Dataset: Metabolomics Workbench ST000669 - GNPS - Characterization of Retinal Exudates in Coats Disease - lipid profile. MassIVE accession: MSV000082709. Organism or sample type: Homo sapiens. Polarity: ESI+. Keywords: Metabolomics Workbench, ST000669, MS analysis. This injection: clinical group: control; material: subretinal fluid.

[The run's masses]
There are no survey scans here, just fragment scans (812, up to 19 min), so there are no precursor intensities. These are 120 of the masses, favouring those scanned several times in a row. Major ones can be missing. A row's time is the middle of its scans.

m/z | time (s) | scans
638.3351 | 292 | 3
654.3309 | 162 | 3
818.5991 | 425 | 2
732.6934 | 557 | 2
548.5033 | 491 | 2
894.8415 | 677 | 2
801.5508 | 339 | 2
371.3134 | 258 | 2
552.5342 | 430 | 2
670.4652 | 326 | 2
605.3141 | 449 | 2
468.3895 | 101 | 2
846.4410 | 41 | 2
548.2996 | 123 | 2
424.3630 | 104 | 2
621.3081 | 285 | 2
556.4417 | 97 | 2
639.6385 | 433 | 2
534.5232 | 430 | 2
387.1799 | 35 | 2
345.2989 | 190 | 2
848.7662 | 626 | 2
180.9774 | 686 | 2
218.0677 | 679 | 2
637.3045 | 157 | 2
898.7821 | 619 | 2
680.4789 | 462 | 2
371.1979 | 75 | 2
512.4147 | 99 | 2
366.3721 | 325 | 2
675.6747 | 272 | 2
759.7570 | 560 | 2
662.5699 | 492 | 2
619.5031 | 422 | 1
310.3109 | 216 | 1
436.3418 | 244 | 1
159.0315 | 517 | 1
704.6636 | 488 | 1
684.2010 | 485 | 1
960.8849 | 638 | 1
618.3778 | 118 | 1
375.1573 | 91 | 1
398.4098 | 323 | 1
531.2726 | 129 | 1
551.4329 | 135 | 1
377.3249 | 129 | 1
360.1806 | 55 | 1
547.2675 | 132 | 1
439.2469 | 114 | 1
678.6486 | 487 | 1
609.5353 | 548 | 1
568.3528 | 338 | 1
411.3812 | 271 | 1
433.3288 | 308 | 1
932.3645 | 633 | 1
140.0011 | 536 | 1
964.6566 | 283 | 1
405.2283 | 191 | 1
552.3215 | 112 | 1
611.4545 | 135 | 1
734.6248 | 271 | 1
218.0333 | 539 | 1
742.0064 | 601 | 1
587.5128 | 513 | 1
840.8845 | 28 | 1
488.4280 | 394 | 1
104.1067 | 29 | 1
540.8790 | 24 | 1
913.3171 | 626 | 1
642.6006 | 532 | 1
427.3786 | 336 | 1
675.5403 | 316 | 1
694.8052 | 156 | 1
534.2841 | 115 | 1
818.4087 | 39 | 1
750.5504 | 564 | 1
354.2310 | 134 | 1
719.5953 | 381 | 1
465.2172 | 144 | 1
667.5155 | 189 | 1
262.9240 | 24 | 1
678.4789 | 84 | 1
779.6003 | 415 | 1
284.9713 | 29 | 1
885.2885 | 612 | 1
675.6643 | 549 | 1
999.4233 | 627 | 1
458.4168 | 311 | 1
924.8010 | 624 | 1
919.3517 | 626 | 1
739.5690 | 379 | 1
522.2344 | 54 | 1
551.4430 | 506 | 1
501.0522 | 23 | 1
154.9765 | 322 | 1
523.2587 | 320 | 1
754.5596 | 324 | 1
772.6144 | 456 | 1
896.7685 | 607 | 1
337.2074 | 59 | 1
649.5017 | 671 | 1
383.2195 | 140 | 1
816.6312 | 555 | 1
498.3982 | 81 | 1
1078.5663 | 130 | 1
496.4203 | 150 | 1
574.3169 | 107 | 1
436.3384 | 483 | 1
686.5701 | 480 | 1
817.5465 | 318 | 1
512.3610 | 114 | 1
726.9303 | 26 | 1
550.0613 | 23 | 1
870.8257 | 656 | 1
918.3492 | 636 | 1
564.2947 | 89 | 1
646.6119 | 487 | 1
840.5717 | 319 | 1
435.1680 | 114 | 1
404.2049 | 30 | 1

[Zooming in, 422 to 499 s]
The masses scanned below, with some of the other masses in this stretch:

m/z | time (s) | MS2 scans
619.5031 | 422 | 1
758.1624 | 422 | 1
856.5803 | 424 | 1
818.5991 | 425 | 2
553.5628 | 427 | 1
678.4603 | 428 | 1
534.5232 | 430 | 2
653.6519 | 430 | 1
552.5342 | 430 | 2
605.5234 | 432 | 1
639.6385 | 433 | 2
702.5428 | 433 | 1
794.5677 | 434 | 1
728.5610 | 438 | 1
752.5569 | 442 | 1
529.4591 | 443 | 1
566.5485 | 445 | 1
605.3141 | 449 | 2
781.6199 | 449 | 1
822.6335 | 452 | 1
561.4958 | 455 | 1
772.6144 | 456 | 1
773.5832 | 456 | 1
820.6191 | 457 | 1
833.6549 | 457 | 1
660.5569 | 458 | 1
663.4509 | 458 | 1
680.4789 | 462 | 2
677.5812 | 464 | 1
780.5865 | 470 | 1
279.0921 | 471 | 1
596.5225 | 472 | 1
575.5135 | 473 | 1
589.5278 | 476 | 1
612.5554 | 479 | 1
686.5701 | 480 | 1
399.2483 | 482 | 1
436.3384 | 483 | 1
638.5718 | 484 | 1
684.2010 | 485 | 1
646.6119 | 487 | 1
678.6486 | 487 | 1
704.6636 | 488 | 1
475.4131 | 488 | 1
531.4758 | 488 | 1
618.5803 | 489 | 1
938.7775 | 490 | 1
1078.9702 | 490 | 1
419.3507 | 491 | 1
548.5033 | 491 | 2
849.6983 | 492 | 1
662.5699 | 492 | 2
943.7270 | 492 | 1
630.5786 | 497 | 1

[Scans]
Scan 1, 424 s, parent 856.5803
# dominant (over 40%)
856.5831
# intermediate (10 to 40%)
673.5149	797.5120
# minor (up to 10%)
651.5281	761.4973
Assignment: C48H84NNaO8P+; most likely C48H84NO8P as [M+Na]+. No structure assigned. Likely class: Glycerophospholipids.
Peak assignments: 856.5831 precursor; 797.5120 C45H75NaO8P+ loss of C3H9N

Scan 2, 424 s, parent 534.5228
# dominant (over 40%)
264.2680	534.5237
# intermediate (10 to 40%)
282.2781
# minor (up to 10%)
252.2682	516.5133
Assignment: Ion formula C35H68NO2+; adduct and structure open. Likely class: Sphingolipids.
Peak assignments: 534.5237 precursor; 516.5133 C35H66NO+ loss of H2O; 282.2781 C18H36NO+; 264.2680 C18H34N+; 252.2682 C17H34N+

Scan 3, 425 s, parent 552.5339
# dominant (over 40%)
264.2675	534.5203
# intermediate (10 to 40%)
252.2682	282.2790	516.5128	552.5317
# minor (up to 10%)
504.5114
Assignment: ceramide; Cer 18:1;O2/17:0; C35H69NO3; [M+H]+.
Peak assignments: 552.5317 precursor; 534.5203 C35H68NO2+ loss of H2O; 516.5128 C35H66NO+ loss of 2 H2O; 504.5114 C34H66NO+ loss of CH4O2; 282.2790 C18H36NO+; 264.2675 C18H34N+; 252.2682 C17H34N+

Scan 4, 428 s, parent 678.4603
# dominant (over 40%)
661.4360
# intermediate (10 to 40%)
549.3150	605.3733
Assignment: Precursor loses NH3 to 661.4360. Tentative formulas, best first: C35H65N3NaO8+ 0.09. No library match.

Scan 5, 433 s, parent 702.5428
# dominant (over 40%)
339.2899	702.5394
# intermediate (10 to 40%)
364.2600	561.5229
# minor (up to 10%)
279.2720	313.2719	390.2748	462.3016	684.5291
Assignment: C39H77NO7P+; most likely C39H76NO7P as [M+H]+. No structure assigned. Likely class: Glycerophospholipids.
Peak assignments: 702.5394 precursor; 684.5291 C39H75NO6P+ loss of H2O; 561.5229 C37H69O3+; 390.2748 C20H41NO4P+; 364.2600 C18H39NO4P+; 339.2899 C21H39O3+; 313.2719 C19H37O3+

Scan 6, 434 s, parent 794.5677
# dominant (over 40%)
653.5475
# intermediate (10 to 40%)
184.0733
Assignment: Ion formula C45H81NO8P+; adduct and structure open.

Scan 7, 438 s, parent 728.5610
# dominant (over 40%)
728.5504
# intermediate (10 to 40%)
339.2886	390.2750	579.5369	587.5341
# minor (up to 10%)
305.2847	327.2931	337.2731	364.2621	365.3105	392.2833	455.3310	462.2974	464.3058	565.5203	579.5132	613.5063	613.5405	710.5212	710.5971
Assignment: No formula scored well. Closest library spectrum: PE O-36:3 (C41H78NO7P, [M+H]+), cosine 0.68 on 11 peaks; too weak to name it. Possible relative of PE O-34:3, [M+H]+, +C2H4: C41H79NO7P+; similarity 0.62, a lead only.

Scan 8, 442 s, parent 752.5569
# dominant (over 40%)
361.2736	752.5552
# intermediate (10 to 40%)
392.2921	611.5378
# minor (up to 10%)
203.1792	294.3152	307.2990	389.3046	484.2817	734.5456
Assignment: Lipid PE O-38:5 (C43H78NO7P, [M+H]+); chains and positions are not fixed.
Peak assignments: 752.5552 precursor; 734.5456 C43H77NO6P+ loss of H2O; 611.5378 C41H71O3+; 484.2817 C25H43NO6P+; 389.3046 C25H41O3+; 361.2736 C23H37O3+; 307.2990 C21H39O+; 294.3152 C20H40N+; 203.1792 C15H23+

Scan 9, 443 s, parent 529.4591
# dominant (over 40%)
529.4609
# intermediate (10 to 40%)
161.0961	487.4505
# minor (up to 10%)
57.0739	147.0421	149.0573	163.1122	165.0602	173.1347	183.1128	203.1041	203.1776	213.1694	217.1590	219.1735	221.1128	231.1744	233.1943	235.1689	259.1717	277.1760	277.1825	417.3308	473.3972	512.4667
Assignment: Best ion formula, uncertain: C35H61O3+.
Candidates for C35H60O3 [M+H]+, with the chance of each: CCCCCCCCCCCCCCCCCCOC(=O)C=Cc1cc(C(C)(C)C)c(O)c(C(C)(C)C)c1 12%; something else 88%
Peak assignments: 529.4609 precursor; 487.4505 C33H59O2+ loss of C2H2O; 473.3972 C31H53O3+ loss of C4H8; 235.1689 C15H23O2+; 231.1744 C16H23O+; 219.1735 C15H23O+; 217.1590 C15H21O+; 203.1776 C15H23+; 163.1122 C11H15O+; 161.0961 C11H13O+

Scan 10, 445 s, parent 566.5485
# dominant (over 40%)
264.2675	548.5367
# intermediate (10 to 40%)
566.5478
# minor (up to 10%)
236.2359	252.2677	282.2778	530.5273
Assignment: Level 3: Cer 18:1;O2/18:0 | C36H71NO3 | [M+H]+. Double-bond positions are not determined.
Peak assignments: 566.5478 precursor; 548.5367 C36H70NO2+ loss of H2O; 530.5273 C36H68NO+ loss of 2 H2O; 282.2778 C18H36NO+; 264.2675 C18H34N+; 252.2677 C17H34N+; 236.2359 C16H30N+

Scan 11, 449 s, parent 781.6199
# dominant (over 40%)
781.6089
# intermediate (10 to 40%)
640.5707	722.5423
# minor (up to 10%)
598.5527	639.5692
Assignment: Ion formula C43H87N2NaO6P+; adduct and structure open.

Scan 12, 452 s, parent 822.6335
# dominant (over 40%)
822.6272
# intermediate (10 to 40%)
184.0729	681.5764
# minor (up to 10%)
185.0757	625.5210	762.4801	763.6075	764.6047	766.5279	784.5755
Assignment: [M+H]+ of PC O-40:5, C48H88NO7P (rule-based lipid annotation).
Peak assignments: 822.6272 precursor; 764.6047 C46H85O6P+•; 625.5210 C41H69O4+; 184.0729 C5H15NO4P+

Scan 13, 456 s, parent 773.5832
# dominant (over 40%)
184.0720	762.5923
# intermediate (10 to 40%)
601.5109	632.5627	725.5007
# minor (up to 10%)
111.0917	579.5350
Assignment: Precursor loses C2H8NO4P to 632.5627. Fragments with one fitting formula: 111.0917 C6H11N2+. No formula scored well. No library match.

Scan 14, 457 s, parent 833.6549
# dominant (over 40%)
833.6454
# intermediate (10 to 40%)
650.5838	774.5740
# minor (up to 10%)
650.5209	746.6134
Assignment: Lipid SM 42:3;O2 (C47H91N2O6P, [M+Na]+); chains and positions are not fixed.
Peak assignments: 833.6454 precursor; 774.5740 C44H82NNaO6P+ loss of C3H9N; 650.5209 C37H74NNaO4P+

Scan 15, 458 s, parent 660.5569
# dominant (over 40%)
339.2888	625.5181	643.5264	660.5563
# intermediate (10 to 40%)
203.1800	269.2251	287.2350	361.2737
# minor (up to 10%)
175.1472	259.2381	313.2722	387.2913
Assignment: Fragments are those of a diacylglycerol. Mass fits DG 38:5, C41H70O5, as [M+NH4]+. Only the total of carbons and double bonds is known.
Peak assignments: 660.5563 precursor; 643.5264 C41H71O5+ loss of NH3; 625.5181 C41H69O4+ loss of H2O + NH3; 361.2737 C23H37O3+; 339.2888 C21H39O3+; 313.2722 C19H37O3+; 287.2350 C20H31O+; 269.2251 C20H29+; 203.1800 C15H23+; 175.1472 C13H19+

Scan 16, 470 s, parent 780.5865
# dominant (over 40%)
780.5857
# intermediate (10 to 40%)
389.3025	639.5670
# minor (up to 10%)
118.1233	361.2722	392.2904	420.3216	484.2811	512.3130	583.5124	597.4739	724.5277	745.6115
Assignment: C45H83NO7P+; most likely C45H82NO7P as [M+H]+. No structure assigned. Likely class: Glycerophospholipids.
Peak assignments: 780.5857 precursor; 724.5277 C41H75NO7P+ loss of C4H8; 639.5670 C43H75O3+; 512.3130 C27H47NO6P+; 484.2811 C25H43NO6P+; 420.3216 C22H47NO4P+; 392.2904 C20H43NO4P+; 389.3025 C25H41O3+; 361.2722 C23H37O3+; 118.1233 C6H16NO+

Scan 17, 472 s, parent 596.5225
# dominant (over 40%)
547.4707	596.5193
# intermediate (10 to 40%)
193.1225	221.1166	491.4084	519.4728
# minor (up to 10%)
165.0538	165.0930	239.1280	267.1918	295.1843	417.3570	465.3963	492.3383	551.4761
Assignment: Best ion formula, uncertain: C36H70NO5+.
Peak assignments: 596.5193 precursor; 547.4707 C35H63O4+; 519.4728 C34H63O3+ loss of C2H7NO2; 417.3570 C24H49O5+; 239.1280 C13H19O4+; 221.1166 C13H17O3+; 193.1225 C12H17O2+; 165.0538 C9H9O3+

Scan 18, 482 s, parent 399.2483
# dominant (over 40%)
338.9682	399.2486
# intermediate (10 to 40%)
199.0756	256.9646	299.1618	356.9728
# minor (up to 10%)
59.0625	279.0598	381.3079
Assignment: Best ion formula, uncertain: C18H40O7P+.

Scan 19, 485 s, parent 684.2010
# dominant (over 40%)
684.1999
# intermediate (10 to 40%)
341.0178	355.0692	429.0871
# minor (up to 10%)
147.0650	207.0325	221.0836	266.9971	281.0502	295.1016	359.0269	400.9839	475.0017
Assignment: Likely siloxane background ion.

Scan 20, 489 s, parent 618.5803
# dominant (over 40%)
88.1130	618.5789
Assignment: Best ion formula, uncertain: C40H76NO3+.
Peak assignments: 618.5789 precursor; 88.1130 C5H14N+

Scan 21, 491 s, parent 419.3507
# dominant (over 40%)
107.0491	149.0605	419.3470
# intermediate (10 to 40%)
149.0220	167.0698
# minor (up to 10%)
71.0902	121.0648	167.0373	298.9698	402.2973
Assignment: Tentative formulas, best first: C27H47O3+ 0.88. Under C27H47O3+: fragment formulas: 167.0698 C9H11O3+, 149.0605 C9H9O2+, 121.0648 C8H9O+, 107.0491 C7H7O+. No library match.

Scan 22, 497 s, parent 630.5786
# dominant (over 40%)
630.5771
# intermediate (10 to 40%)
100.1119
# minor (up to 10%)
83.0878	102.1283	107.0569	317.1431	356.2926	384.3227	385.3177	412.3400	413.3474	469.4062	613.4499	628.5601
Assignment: Fragments with one fitting formula: 102.1283 C6H16N+, 100.1119 C6H14N+. No formula scored well. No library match.

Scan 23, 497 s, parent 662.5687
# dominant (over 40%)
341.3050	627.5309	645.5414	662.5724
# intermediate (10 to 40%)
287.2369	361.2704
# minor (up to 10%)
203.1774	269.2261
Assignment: diacylglycerol; DG 18:0_20:4; C41H72O5; [M+NH4]+. Chain lengths come from the fragments; sn-positions and double-bond positions are open.
Peak assignments: 662.5724 precursor; 645.5414 C41H73O5+ loss of NH3; 627.5309 C41H71O4+ loss of H2O + NH3; 341.3050 C21H41O3+; 287.2369 C20H31O+; 269.2261 C20H29+

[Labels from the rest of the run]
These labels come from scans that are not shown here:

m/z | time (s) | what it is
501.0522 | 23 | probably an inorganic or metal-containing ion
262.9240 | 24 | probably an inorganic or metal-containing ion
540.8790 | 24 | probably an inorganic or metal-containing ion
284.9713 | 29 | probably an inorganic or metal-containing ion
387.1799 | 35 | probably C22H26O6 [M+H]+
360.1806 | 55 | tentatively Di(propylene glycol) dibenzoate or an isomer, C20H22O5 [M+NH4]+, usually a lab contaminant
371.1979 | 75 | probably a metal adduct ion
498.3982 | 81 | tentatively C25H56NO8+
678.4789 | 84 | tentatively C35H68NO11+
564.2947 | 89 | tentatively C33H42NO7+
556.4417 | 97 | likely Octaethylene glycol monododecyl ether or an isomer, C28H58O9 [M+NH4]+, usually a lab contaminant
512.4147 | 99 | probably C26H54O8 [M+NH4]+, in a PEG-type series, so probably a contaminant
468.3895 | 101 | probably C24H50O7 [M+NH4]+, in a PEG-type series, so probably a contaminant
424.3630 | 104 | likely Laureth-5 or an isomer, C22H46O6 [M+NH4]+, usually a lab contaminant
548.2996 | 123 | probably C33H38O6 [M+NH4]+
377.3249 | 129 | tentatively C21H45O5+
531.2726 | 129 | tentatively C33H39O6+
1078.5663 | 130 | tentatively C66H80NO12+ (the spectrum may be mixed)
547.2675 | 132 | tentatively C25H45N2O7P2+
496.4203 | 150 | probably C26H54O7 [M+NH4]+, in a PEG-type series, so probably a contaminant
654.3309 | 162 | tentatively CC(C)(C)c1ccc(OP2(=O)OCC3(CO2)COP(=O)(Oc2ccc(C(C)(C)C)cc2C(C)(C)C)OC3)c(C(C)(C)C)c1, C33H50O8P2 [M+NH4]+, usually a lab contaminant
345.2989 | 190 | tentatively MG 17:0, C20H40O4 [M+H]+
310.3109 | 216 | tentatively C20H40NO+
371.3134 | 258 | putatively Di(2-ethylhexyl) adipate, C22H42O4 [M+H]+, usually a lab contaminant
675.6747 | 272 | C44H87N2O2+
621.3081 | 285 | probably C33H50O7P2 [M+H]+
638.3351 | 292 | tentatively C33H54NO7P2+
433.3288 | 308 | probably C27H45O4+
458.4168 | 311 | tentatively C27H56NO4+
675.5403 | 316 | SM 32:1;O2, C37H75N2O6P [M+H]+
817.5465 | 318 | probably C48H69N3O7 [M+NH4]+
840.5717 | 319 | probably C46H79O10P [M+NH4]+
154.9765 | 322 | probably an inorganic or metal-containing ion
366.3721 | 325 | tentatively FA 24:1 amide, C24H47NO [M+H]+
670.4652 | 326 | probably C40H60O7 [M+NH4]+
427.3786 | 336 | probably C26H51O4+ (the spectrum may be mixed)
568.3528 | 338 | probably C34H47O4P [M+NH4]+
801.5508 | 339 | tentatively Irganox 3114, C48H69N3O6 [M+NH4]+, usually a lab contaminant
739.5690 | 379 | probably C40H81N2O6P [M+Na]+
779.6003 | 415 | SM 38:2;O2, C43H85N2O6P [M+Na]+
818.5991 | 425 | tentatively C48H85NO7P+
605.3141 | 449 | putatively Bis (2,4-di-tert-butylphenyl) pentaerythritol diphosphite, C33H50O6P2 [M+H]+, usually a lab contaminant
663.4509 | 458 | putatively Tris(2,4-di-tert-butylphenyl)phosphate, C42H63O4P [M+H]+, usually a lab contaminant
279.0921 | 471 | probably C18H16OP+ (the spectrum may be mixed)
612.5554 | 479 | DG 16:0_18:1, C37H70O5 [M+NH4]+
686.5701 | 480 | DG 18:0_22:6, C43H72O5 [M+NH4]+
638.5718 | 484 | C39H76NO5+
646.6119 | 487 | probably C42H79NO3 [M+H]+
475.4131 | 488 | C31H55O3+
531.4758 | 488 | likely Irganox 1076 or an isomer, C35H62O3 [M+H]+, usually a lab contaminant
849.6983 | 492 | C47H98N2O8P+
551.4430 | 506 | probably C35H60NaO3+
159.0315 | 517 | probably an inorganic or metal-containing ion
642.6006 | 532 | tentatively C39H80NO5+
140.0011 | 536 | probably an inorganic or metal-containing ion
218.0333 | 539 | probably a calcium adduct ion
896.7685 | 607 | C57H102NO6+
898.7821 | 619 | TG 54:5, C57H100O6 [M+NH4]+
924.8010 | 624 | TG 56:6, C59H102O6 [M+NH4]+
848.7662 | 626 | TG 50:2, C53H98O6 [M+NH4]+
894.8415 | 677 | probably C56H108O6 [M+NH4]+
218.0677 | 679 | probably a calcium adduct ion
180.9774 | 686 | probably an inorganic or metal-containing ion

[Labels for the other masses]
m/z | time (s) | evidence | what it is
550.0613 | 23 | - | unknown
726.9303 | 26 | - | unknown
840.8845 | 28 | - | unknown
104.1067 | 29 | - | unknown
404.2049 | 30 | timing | probably [M+NH4]+ of the molecule that gives 387.1799 (C22H26O6)
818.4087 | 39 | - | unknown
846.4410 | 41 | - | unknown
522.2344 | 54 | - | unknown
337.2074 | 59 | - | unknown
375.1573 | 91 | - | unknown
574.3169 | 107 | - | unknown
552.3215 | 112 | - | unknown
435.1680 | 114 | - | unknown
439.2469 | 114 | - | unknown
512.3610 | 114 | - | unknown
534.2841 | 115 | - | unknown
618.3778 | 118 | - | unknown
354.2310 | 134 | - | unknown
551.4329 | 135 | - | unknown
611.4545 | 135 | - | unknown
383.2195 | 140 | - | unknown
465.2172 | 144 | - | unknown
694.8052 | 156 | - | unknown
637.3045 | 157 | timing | probably [M+H]+ of the molecule that gives 654.3309 (C33H50O8P2), usually a lab contaminant
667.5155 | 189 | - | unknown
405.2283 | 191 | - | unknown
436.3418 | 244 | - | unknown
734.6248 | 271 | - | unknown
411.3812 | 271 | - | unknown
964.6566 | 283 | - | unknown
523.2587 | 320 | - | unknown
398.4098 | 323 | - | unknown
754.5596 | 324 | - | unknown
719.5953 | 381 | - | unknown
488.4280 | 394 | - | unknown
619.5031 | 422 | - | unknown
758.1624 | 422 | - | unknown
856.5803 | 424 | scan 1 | probably C48H84NO8P [M+Na]+
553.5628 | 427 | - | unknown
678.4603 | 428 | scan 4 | unknown
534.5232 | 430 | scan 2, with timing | probably [M+H-H2O]+ of the molecule that gives 552.5342 (Cer 18:1;O2/17:0)
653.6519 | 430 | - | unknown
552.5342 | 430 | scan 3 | Cer 18:1;O2/17:0, C35H69NO3 [M+H]+
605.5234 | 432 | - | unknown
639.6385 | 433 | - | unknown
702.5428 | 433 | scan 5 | probably C39H76NO7P [M+H]+
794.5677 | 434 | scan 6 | probably C45H81NO8P+
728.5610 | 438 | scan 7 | unknown
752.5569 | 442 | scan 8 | PE O-38:5, C43H78NO7P [M+H]+
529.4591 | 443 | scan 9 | tentatively C35H61O3+
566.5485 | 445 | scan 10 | Cer 18:1;O2/18:0, C36H71NO3 [M+H]+
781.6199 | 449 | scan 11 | probably C43H87N2NaO6P+
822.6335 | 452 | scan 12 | PC O-40:5, C48H88NO7P [M+H]+
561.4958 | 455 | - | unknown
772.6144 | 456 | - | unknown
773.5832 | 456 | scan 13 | unknown
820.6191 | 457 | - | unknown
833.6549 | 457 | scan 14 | SM 42:3;O2, C47H91N2O6P [M+Na]+
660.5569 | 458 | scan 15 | DG 38:5, C41H70O5 [M+NH4]+
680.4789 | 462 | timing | probably [M+NH4]+ of the molecule that gives 663.4509 (putatively Tris(2,4-di-tert-butylphenyl)phosphate), usually a lab contaminant
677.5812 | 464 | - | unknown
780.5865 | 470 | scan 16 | probably C45H82NO7P [M+H]+
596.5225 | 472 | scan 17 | tentatively C36H70NO5+
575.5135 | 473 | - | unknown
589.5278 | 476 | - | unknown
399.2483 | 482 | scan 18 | tentatively C18H40O7P+
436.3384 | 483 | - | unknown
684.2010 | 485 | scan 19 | probably a siloxane background ion
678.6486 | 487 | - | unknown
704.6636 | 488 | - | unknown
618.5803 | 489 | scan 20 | tentatively C40H76NO3+
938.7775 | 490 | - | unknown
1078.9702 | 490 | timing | probably [2M+NH4]+ of the molecule that gives 531.4758 (likely Irganox 1076 or an isomer), usually a lab contaminant
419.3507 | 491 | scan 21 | unknown
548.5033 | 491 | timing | probably [M+NH4]+ of the molecule that gives 531.4758 (likely Irganox 1076 or an isomer), usually a lab contaminant
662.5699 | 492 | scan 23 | DG 18:0_20:4, C41H72O5 [M+NH4]+
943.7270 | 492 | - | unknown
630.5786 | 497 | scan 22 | unknown
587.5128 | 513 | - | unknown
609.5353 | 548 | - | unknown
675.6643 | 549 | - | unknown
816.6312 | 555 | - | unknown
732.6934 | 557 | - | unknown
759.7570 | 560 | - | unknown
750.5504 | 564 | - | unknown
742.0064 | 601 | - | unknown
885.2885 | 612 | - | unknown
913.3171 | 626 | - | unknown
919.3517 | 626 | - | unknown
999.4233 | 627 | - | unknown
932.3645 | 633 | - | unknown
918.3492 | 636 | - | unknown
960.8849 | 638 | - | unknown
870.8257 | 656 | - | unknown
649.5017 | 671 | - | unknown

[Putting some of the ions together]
- At 35 s, 2 masses probably come from one molecule, C22H26O6: 387.1799 [M+H]+ and 404.2049 [M+NH4]+.
- At 162 s, 2 masses probably come from one molecule, tentatively CC(C)(C)c1ccc(OP2(=O)OCC3(CO2)COP(=O)(Oc2ccc(C(C)(C)C)cc2C(C)(C)C)OC3)c(C(C)(C)C)c1 (C33H50O8P2), usually a lab contaminant: 654.3309 [M+NH4]+ and 637.3045 [M+H]+.
- At 430 s, 2 masses probably come from one molecule, Cer 18:1;O2/17:0 (C35H69NO3): 552.5342 [M+H]+ and 534.5232 [M+H-H2O]+.
- At 458 s, 2 masses probably come from one molecule, putatively Tris(2,4-di-tert-butylphenyl)phosphate (C42H63O4P), usually a lab contaminant: 663.4509 [M+H]+ and 680.4789 [M+NH4]+.
- At 488 s, 3 masses probably come from one molecule, likely Irganox 1076 or an isomer (C35H62O3), usually a lab contaminant: 531.4758 [M+H]+, 548.5033 [M+NH4]+ and 1078.9702 [2M+NH4]+.